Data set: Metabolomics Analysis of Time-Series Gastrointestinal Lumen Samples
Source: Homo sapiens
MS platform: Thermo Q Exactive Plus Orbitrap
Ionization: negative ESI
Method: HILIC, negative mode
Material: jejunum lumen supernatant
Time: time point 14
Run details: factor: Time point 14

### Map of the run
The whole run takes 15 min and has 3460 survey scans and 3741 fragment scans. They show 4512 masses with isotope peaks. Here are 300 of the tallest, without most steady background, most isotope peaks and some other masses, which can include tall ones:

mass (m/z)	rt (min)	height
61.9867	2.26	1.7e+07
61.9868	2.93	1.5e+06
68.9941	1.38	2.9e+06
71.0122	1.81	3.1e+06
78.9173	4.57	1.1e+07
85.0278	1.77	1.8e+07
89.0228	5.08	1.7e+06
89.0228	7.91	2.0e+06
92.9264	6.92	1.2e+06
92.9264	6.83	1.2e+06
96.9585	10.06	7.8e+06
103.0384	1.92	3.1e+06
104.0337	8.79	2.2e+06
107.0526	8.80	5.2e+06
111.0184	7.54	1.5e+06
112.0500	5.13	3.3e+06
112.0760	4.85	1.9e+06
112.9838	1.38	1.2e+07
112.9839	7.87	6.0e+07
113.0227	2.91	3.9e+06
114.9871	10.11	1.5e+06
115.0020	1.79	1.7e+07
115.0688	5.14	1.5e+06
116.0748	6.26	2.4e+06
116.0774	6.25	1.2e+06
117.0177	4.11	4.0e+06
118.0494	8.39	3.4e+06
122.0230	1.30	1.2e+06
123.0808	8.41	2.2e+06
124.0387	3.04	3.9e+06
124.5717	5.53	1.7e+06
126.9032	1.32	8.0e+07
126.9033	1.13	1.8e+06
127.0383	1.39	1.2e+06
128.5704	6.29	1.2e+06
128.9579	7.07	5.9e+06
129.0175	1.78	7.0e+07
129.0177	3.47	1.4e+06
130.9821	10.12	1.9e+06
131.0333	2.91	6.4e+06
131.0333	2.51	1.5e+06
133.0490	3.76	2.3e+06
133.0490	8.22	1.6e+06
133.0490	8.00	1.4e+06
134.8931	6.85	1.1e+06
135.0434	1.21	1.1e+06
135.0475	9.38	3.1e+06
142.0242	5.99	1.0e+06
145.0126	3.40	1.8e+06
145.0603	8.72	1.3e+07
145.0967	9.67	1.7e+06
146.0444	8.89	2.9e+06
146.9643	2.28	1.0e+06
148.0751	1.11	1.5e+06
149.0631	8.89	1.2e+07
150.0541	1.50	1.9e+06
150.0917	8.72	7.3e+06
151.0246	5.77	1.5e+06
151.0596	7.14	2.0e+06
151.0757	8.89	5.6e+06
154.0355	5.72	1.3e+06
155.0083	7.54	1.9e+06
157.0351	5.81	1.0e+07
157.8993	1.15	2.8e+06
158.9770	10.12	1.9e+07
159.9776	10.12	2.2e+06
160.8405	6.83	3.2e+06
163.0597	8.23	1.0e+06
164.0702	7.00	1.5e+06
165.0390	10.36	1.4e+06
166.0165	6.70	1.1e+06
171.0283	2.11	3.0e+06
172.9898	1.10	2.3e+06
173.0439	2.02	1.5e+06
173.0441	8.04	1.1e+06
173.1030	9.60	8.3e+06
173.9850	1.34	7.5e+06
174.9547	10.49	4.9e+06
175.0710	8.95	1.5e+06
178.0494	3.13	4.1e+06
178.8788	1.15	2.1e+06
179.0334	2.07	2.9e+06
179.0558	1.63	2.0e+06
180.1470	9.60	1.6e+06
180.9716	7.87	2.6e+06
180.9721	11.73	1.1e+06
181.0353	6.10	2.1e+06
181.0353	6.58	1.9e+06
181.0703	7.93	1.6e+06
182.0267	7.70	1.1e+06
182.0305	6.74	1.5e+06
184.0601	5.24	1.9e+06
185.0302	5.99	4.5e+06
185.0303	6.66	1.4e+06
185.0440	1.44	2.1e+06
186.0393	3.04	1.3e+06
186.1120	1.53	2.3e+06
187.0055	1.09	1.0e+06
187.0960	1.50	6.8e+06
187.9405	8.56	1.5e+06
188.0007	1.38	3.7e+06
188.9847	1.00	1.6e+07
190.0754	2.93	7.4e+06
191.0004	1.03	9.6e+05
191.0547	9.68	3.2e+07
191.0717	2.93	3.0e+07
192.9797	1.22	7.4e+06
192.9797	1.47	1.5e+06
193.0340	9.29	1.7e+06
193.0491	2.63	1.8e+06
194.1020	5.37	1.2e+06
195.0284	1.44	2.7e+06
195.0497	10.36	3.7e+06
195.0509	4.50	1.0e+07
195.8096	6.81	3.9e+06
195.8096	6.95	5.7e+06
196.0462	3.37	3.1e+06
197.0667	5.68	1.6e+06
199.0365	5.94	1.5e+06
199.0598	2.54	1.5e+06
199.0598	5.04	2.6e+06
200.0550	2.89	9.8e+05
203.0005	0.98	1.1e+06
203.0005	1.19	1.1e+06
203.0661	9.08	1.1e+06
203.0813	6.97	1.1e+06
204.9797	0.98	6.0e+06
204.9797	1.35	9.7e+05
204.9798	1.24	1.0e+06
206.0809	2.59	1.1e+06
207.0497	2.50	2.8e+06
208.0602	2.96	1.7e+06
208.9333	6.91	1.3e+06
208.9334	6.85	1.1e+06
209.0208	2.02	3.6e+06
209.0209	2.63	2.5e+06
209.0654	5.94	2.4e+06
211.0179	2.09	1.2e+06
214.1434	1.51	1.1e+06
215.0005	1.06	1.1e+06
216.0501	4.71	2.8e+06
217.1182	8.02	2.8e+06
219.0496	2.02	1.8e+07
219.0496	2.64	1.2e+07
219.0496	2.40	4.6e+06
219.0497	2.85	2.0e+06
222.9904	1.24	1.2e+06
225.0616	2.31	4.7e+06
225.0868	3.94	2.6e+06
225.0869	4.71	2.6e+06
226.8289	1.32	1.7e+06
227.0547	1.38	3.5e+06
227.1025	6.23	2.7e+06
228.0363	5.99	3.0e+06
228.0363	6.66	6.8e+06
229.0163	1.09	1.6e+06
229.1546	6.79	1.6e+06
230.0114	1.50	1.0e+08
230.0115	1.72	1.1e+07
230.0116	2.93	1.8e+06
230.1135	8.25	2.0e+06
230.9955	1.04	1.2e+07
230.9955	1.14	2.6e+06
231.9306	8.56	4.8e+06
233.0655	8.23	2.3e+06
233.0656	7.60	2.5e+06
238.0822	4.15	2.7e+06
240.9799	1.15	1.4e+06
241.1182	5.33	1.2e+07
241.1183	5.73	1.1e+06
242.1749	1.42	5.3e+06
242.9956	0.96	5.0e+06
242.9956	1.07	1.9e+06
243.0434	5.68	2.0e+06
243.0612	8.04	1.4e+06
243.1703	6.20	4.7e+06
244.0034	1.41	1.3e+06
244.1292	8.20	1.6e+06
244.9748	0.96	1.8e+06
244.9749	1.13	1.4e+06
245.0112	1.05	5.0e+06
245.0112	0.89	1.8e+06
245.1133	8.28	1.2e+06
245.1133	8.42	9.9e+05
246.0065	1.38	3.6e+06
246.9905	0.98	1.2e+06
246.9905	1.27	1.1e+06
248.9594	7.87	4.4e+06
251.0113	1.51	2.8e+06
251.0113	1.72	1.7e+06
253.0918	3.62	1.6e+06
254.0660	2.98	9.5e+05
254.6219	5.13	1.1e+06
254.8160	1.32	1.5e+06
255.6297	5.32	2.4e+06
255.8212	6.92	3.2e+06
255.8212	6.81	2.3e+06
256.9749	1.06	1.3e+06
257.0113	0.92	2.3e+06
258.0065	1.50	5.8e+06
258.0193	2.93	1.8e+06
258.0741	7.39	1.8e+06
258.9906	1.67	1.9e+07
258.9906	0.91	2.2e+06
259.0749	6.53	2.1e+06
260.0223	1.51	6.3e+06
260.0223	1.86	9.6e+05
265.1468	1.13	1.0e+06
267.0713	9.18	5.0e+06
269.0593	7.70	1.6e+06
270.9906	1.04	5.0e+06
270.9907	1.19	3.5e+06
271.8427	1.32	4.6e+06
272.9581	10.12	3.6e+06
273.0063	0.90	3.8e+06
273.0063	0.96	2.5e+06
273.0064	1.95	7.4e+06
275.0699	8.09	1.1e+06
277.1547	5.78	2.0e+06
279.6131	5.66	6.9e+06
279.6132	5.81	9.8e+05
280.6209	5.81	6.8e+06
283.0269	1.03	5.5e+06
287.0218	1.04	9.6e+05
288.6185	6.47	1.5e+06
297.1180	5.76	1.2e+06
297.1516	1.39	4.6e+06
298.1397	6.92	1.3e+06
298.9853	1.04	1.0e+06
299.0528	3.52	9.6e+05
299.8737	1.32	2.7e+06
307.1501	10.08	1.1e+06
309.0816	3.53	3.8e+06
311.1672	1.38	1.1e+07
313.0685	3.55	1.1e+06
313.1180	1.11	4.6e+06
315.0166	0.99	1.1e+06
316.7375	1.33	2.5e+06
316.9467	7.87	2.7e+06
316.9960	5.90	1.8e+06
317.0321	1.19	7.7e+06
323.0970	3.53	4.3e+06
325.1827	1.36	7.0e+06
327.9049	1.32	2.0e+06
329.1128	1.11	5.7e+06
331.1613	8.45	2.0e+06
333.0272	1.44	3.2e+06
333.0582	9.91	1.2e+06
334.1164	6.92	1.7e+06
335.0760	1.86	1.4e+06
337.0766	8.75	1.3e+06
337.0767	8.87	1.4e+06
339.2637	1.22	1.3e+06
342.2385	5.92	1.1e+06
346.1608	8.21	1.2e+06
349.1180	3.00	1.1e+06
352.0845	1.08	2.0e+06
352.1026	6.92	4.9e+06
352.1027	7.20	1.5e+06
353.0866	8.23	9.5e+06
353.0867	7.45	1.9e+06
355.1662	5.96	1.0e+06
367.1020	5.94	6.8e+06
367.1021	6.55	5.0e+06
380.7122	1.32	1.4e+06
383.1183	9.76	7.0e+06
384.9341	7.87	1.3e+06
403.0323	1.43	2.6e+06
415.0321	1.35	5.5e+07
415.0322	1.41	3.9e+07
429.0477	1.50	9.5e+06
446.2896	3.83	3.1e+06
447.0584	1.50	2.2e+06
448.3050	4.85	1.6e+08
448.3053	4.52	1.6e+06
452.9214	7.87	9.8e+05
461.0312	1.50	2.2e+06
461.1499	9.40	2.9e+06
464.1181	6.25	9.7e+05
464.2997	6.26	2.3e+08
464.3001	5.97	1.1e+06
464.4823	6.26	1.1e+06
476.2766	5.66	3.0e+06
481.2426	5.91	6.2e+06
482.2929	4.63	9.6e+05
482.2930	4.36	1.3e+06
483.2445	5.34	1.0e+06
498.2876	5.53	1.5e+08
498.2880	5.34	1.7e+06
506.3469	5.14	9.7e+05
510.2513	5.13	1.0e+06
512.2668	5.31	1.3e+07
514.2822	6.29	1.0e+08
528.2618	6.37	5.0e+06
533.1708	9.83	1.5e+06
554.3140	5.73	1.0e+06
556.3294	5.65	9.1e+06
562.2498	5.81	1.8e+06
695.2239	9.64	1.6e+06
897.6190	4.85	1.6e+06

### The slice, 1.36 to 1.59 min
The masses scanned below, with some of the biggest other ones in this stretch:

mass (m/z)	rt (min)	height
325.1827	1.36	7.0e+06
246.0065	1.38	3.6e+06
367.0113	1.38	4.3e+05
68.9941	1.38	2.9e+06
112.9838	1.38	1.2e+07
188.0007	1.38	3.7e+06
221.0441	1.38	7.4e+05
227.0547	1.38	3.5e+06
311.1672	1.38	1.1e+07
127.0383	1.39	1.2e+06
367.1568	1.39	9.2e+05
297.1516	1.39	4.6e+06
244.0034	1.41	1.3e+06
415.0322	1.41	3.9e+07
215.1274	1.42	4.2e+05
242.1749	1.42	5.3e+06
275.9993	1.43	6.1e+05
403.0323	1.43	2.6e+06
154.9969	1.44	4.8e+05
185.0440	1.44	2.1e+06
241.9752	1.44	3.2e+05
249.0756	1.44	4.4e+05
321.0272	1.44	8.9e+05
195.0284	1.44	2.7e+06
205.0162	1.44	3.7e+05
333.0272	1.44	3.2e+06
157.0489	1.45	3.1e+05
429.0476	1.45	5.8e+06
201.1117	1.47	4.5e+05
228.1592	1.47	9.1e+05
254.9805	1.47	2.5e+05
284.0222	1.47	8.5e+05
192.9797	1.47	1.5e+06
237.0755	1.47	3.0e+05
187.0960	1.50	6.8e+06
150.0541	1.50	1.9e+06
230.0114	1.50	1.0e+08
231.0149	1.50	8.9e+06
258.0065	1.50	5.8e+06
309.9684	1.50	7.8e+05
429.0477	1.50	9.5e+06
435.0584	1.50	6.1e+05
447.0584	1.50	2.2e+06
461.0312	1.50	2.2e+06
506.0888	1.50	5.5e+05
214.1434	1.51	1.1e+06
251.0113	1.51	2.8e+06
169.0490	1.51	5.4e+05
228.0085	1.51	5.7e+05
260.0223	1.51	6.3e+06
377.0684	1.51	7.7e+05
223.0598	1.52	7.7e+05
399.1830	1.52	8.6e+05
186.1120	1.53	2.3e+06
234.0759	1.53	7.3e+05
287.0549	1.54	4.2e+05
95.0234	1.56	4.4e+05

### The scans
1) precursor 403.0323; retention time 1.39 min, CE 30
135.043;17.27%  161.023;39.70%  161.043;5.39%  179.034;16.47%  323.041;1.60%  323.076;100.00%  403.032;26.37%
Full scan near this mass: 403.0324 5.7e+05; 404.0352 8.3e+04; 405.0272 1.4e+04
Best ion formula, uncertain: C15H15O11S-.
Chance of each structure for C15H16O11S [M-H]-:
O=C(C=Cc1ccc(O)c(O)c1)OCC(O)C1CC(OS(=O)(=O)O)C(=O)O1 (in silico), p=7%
O=C(C=Cc1ccc(O)c(O)c1)OCC(OS(=O)(=O)O)C1CC(O)C(=O)O1 (in silico), p=3%
none of these, p=90%
Fragment ions:
403.032 = C15H15O11S- (precursor)
323.076 = C15H15O8- loss of SO3
179.034 = C9H7O4-
161.043 = C6H9O5-
161.023 = C9H5O3-
135.043 = C8H7O2-

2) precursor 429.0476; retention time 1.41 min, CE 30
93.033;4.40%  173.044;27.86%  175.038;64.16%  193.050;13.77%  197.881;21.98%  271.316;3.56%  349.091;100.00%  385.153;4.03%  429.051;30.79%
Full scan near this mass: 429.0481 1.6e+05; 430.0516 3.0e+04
Ion C17H17O11S-, likely [M-H]- of C17H18O11S; structure open.
Chance of each structure for C17H18O11S [M-H]-:
COc1cc(C=CC(=O)OC2CC3(O)CC(OC3=O)C2O)ccc1OS(=O)(=O)O (in silico), p=13%
COc1cc(C=CC(=O)OC2C(O)CC3(O)CC2OC3=O)ccc1OS(=O)(=O)O (in silico), p=4%
COc1cc(C=CC(=O)OC2CC(C(=O)O)=CC(O)C2OS(=O)(=O)O)ccc1O (in silico), p=3%
none of these, p=80%
Fragment ions:
349.091 = C17H17O8- loss of SO3
193.050 = C10H9O4-
175.038 = C10H7O3-
173.044 = C7H9O5-
93.033 = C6H5O-

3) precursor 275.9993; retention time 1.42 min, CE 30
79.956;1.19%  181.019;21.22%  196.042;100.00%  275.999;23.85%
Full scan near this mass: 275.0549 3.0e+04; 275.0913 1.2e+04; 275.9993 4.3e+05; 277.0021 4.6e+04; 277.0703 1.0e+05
Ion C9H10NO5S2-, likely [M-H]- of C9H11NO5S2; structure open.
Chance of each structure for C9H11NO5S2 [M-H]-:
3-(methylthio)acetaminophen sulfate, CSc1cc(NC(C)=O)ccc1OS(=O)(=O)O, p=18%
none of these, p=82%
Fragment ions:
275.999 = C9H10NO5S2- (precursor)
196.042 = C9H10NO2S- loss of SO3
181.019 = C8H7NO2S-•

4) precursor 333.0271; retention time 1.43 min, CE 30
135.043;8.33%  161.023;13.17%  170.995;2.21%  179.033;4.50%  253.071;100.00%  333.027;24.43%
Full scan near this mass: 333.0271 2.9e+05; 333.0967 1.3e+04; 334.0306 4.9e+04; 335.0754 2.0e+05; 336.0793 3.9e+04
Ion C12H13O9S-, likely [M-H]- of C12H14O9S; structure open.
Chance of each structure for C12H14O9S [M-H]-:
O=C(C=Cc1ccc(O)c(O)c1)OCC(CO)OS(=O)(=O)O (in silico), p=7%
O=C(C=Cc1ccc(O)c(O)c1)OCC(O)COS(=O)(=O)O (in silico), p=5%
none of these, p=88%
Fragment ions:
333.027 = C12H13O9S- (precursor)
253.071 = C12H13O6- loss of SO3
179.033 = C9H7O4-
161.023 = C9H5O3-
135.043 = C8H7O2-

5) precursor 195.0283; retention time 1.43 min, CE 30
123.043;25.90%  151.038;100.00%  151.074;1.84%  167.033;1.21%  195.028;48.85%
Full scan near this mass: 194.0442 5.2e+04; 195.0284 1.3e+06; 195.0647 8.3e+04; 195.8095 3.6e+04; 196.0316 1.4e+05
Ion C9H7O5-, likely [M-H]- of C9H8O5; structure open. Class: Benzene and substituted derivatives.
Fragment ions:
195.028 = C9H7O5- (precursor)
151.038 = C8H7O3- loss of CO2
123.043 = C7H7O2- loss of C2O3

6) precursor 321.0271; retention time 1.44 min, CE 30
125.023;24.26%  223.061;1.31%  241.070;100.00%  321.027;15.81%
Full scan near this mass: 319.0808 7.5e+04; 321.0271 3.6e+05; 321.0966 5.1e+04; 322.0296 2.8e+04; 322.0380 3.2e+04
Best ion formula, uncertain: C11H13O9S-.
Fragment ions:
321.027 = C11H13O9S- (precursor)
241.070 = C11H13O6- loss of SO3
125.023 = C6H5O3-

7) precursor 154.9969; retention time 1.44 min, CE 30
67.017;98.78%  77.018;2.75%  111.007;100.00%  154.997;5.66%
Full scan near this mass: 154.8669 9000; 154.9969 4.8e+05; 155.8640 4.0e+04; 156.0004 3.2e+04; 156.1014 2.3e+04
Best ion formula, uncertain: C6H3O5-. This ion alone may not settle the call.
Fragment ions:
154.997 = C6H3O5- (precursor)
111.007 = C5H3O3- loss of CO2
67.017 = C4H3O- loss of C2O4

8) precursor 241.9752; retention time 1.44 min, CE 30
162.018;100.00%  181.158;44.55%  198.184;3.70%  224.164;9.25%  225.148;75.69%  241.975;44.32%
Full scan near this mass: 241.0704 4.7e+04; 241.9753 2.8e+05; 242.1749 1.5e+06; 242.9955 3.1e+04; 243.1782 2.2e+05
Best ion formula, uncertain: C8H4NO6S-. The spectrum may be mixed.

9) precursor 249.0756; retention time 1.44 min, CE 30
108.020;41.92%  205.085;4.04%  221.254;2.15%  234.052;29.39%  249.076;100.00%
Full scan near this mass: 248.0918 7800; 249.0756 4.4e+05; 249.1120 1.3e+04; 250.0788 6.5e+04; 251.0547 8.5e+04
Composition C13H13O5-; not identified further.
Fragment ions:
249.076 = C13H13O5- (precursor)
234.052 = C12H10O5-•
205.085 = C12H13O3- loss of CO2
108.020 = C6H4O2-•

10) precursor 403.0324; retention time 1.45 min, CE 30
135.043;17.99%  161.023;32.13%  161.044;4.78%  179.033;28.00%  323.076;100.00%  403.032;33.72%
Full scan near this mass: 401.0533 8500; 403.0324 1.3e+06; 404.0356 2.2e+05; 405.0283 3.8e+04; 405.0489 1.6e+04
Best ion formula, uncertain: C15H15O11S-.
Chance of each structure for C15H16O11S [M-H]-:
O=C(C=Cc1ccc(O)c(O)c1)OCC(O)C1CC(OS(=O)(=O)O)C(=O)O1 (in silico), p=7%
O=C(C=Cc1ccc(O)c(O)c1)OCC(OS(=O)(=O)O)C1CC(O)C(=O)O1 (in silico), p=3%
none of these, p=90%
Fragment ions:
403.032 = C15H15O11S- (precursor)
323.076 = C15H15O8- loss of SO3
179.033 = C9H7O4-
161.044 = C6H9O5-
161.023 = C9H5O3-
135.043 = C8H7O2-

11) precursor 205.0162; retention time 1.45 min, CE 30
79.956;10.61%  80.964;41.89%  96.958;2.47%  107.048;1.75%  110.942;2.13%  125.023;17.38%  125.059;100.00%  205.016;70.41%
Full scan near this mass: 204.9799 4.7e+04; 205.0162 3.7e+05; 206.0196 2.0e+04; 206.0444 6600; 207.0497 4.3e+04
Level 4: C7H10O5S | [M-H]-.
Fragment ions:
205.016 = C7H9O5S- (precursor)
125.059 = C7H9O2- loss of SO3
125.023 = C6H5O3- loss of CH4O2S
80.964 = HO3S-

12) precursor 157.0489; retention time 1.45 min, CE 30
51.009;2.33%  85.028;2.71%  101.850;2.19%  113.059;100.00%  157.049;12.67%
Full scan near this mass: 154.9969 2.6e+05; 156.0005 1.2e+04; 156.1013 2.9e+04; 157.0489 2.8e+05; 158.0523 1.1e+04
Ion C7H9O4-, likely [M-H]- of C7H10O4; structure open. This scan alone may not settle the call.
Fragment ions:
157.049 = C7H9O4- (precursor)
113.059 = C6H9O2- loss of CO2

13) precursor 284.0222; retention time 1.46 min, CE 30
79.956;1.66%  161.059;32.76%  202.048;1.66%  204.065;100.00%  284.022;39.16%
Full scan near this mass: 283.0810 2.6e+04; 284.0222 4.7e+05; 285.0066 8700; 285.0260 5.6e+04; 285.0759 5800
Ion C11H10NO6S-, likely [M-H]- of C11H11NO6S; structure open.
Fragment ions:
284.022 = C11H10NO6S- (precursor)
204.065 = C11H10NO3- loss of SO3
161.059 = C10H9O2-

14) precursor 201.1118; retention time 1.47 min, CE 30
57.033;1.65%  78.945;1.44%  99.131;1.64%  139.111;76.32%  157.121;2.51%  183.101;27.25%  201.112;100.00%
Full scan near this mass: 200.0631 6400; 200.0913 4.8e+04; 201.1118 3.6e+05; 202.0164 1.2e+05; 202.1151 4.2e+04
[M-H]- of C10H18O4, probably Sebacic acid, O=C(O)CCCCCCCCC(=O)O. Class: Fatty Acyls.
Chance of each structure for C10H18O4 [M-H]-:
Sebacic acid, O=C(O)CCCCCCCCC(=O)O, p=82%
none of these, p=18%
Fragment ions:
201.112 = C10H17O4- (precursor)
183.101 = C10H15O3- loss of H2O
139.111 = C9H15O- loss of CH2O3

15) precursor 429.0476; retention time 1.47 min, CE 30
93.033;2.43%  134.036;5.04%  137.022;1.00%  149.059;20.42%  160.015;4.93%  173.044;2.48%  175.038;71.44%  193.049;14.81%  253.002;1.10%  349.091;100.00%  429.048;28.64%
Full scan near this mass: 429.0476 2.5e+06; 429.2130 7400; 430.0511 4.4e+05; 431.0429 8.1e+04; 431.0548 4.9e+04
Ion C17H17O11S-, likely [M-H]- of C17H18O11S; structure open. Class: Cinnamic acids and derivatives.
Chance of each structure for C17H18O11S [M-H]-:
COc1cc(C=CC(=O)OC2CC3(O)CC(OC3=O)C2O)ccc1OS(=O)(=O)O (in silico), p=13%
COc1cc(C=CC(=O)OC2C(O)CC3(O)CC2OC3=O)ccc1OS(=O)(=O)O (in silico), p=4%
COc1cc(C=CC(=O)OC2CC(C(=O)O)=CC(O)C2OS(=O)(=O)O)ccc1O (in silico), p=3%
none of these, p=80%
Fragment ions:
429.048 = C17H17O11S- (precursor)
349.091 = C17H17O8- loss of SO3
193.049 = C10H9O4-
175.038 = C10H7O3-
149.059 = C9H9O2-

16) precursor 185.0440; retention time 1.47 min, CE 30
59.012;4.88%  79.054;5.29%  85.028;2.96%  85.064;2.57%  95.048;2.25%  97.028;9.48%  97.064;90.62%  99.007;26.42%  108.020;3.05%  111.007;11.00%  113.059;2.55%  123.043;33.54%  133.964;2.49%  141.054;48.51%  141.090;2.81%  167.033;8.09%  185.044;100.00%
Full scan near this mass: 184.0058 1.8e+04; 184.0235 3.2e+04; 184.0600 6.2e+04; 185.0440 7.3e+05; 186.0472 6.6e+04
Composition C8H9O5-; not identified further.
Fragment ions:
185.044 = C8H9O5- (precursor)
167.033 = C8H7O4- loss of H2O
141.054 = C7H9O3- loss of CO2
123.043 = C7H7O2- loss of CH2O3
111.007 = C5H3O3- loss of C3H6O2
99.007 = C4H3O3- loss of C4H6O2
97.064 = C6H9O- loss of C2O4
97.028 = C5H5O2- loss of C3H4O3
79.054 = C6H7-

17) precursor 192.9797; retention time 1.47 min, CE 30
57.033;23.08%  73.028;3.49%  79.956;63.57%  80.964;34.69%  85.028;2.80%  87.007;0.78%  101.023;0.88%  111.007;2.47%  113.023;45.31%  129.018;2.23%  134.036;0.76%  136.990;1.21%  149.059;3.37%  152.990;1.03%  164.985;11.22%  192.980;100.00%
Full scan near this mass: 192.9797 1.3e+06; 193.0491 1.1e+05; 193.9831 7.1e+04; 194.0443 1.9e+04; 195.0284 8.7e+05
Ion C5H5O6S-, likely [M-H]- of C5H6O6S; structure open.
Fragment ions:
192.980 = C5H5O6S- (precursor)
164.985 = C4H5O5S- loss of CO
113.023 = C5H5O3- loss of SO3
85.028 = C4H5O2-
80.964 = HO3S-
73.028 = C3H5O2-
57.033 = C3H5O-

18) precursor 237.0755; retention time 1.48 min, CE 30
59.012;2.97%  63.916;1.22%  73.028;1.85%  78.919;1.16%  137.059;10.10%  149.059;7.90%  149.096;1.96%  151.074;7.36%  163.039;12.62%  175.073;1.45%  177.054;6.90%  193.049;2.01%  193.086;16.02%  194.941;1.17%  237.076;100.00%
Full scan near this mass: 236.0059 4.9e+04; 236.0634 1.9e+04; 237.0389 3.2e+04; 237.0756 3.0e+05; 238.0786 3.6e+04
Composition C12H13O5-; not identified further.
Fragment ions:
237.076 = C12H13O5- (precursor)
193.086 = C11H13O3- loss of CO2
193.049 = C10H9O4- loss of C2H4O
177.054 = C10H9O3- loss of C2H4O2
163.039 = C9H7O3- loss of C3H6O2
151.074 = C9H11O2- loss of C3H2O3
149.096 = C10H13O- loss of C2O4
149.059 = C9H9O2- loss of C3H4O3
137.059 = C8H9O2-
73.028 = C3H5O2-

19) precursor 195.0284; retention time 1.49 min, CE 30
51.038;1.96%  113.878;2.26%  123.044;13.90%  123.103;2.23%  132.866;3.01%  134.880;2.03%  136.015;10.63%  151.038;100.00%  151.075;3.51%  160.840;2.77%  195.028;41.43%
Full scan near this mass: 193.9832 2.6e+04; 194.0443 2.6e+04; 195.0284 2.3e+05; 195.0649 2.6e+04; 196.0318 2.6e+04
Ion C9H7O5-, likely [M-H]- of C9H8O5; structure open. Class: Benzene and substituted derivatives.
Fragment ions:
195.028 = C9H7O5- (precursor)
151.038 = C8H7O3- loss of CO2
136.015 = C7H4O3-•
123.044 = C7H7O2- loss of C2O3

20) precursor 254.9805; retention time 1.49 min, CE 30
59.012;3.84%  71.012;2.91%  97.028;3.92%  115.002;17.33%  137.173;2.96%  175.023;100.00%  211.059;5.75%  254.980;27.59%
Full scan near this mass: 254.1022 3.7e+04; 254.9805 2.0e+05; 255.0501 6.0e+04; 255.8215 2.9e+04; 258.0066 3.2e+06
Ion C6H7O9S-, likely [M-H]- of C6H8O9S; structure open.
Chance of each structure for C6H8O9S [M-H]-:
ascorbic acid 2-sulfate, O=C1OC(C(O)CO)C(O)=C1OS(=O)(=O)O, p=23%
Ascorbic acid 3-sulfate, O=C1OC(C(O)CO)C(OS(=O)(=O)O)=C1O, p=8%
none of these, p=69%
Fragment ions:
254.980 = C6H7O9S- (precursor)
175.023 = C6H7O6- loss of SO3
115.002 = C4H3O4-

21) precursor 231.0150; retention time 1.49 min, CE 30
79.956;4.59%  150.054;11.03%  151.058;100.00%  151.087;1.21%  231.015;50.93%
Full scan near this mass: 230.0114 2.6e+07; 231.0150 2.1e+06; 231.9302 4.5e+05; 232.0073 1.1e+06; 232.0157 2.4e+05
Composition C8H8NO5S-; not identified further. The selected precursor is its M+1 isotope peak.

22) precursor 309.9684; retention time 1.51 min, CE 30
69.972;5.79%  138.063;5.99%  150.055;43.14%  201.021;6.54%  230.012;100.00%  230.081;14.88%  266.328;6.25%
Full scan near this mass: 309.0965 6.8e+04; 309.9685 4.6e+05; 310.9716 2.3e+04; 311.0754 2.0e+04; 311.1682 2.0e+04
Ion C8H8NO8S2-, likely [M-H]- of C8H9NO8S2; structure open. This scan alone may not settle the call.
Fragment ions:
230.012 = C8H8NO5S- loss of SO3
150.055 = C8H8NO2-

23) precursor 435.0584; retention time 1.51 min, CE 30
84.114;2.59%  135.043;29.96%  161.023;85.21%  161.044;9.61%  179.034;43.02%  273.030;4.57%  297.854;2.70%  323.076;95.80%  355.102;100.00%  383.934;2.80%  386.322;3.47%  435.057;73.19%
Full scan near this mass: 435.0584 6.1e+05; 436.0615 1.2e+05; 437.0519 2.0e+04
Candidate ion formulas, none certain: C16H21O10P2- 0.52; C16H19O12S- 0.25. Top candidate: [M-H]- of C16H22O10P2. Under C16H21O10P2-: fragment formulas: 273.030 C14H10O4P-, 179.034 C9H7O4-, 161.044 C6H9O5-, 161.023 C9H5O3-, 135.043 C8H7O2-. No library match.

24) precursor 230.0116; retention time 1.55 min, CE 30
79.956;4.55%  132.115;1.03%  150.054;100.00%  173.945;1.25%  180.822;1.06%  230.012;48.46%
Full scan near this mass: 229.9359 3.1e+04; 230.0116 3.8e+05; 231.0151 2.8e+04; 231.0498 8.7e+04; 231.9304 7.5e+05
Composition C8H8NO5S-; not identified further.
Fragment ions:
230.012 = C8H8NO5S- (precursor)
150.054 = C8H8NO2- loss of SO3

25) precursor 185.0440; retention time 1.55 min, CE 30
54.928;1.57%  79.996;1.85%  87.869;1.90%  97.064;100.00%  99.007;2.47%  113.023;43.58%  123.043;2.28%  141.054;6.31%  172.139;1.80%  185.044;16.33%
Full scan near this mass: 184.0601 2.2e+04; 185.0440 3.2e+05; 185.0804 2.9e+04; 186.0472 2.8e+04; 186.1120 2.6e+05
Ion C8H9O5-, likely [M-H]- of C8H10O5; structure open.
Chance of each structure for C8H10O5 [M-H]-:
3-(2,6-dioxooxan-3-yl)propanoic acid, O=C(O)CCC1CCC(=O)OC1=O, p=9%
7-oxabicyclo[4.1.0]heptane-1,6-dicarboxylic acid, O=C(O)C12CCCCC1(C(=O)O)O2, p=4%
none of these, p=87%
Fragment ions:
185.044 = C8H9O5- (precursor)
141.054 = C7H9O3- loss of CO2
113.023 = C5H5O3- loss of C3H4O2
97.064 = C6H9O- loss of C2O4

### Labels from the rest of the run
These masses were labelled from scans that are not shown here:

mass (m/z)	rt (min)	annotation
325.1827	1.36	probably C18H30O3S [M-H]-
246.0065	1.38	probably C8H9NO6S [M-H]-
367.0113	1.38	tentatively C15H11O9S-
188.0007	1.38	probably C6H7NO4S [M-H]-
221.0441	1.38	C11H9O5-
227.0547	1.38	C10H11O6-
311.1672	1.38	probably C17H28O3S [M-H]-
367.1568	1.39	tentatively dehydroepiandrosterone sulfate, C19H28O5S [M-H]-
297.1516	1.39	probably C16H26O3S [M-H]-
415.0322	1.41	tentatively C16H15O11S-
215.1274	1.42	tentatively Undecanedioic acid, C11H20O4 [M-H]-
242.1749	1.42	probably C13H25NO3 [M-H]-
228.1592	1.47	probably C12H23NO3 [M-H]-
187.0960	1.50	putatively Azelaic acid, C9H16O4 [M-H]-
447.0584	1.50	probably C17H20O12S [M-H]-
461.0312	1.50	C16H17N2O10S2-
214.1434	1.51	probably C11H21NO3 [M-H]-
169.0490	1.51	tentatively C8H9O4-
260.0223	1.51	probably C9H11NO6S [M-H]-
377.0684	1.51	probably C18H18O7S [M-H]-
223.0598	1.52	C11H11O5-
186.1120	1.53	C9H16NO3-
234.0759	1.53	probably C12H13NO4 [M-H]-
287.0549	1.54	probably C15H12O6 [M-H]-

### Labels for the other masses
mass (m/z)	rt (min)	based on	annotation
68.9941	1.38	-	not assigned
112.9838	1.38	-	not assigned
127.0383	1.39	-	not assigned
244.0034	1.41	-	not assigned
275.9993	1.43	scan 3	probably C9H11NO5S2 [M-H]-
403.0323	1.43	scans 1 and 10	tentatively C15H15O11S-
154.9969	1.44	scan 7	tentatively C6H3O5-
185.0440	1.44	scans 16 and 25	probably C8H10O5 [M-H]-
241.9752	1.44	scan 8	tentatively C8H4NO6S- (the spectrum may be mixed)
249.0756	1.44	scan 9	C13H13O5-
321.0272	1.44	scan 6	tentatively C11H13O9S-
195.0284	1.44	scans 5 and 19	probably C9H8O5 [M-H]-
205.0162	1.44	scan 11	probably C7H10O5S [M-H]-
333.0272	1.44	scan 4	probably C12H14O9S [M-H]-
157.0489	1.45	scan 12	probably C7H10O4 [M-H]-
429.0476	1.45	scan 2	probably C17H18O11S [M-H]-
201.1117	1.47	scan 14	likely Sebacic acid, C10H18O4 [M-H]-
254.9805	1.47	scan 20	probably C6H8O9S [M-H]-
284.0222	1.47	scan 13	probably C11H11NO6S [M-H]-
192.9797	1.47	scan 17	probably C5H6O6S [M-H]-
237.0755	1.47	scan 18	C12H13O5-
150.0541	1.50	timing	probably an in-source fragment of the molecule that gives 230.0114 (C8H8NO5S-)
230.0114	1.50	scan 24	C8H8NO5S-
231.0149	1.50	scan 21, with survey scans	probably an isotope peak of 230.0114
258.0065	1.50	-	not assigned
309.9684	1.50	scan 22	probably C8H9NO8S2 [M-H]-
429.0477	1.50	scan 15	probably C17H18O11S [M-H]-
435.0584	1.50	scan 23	not assigned
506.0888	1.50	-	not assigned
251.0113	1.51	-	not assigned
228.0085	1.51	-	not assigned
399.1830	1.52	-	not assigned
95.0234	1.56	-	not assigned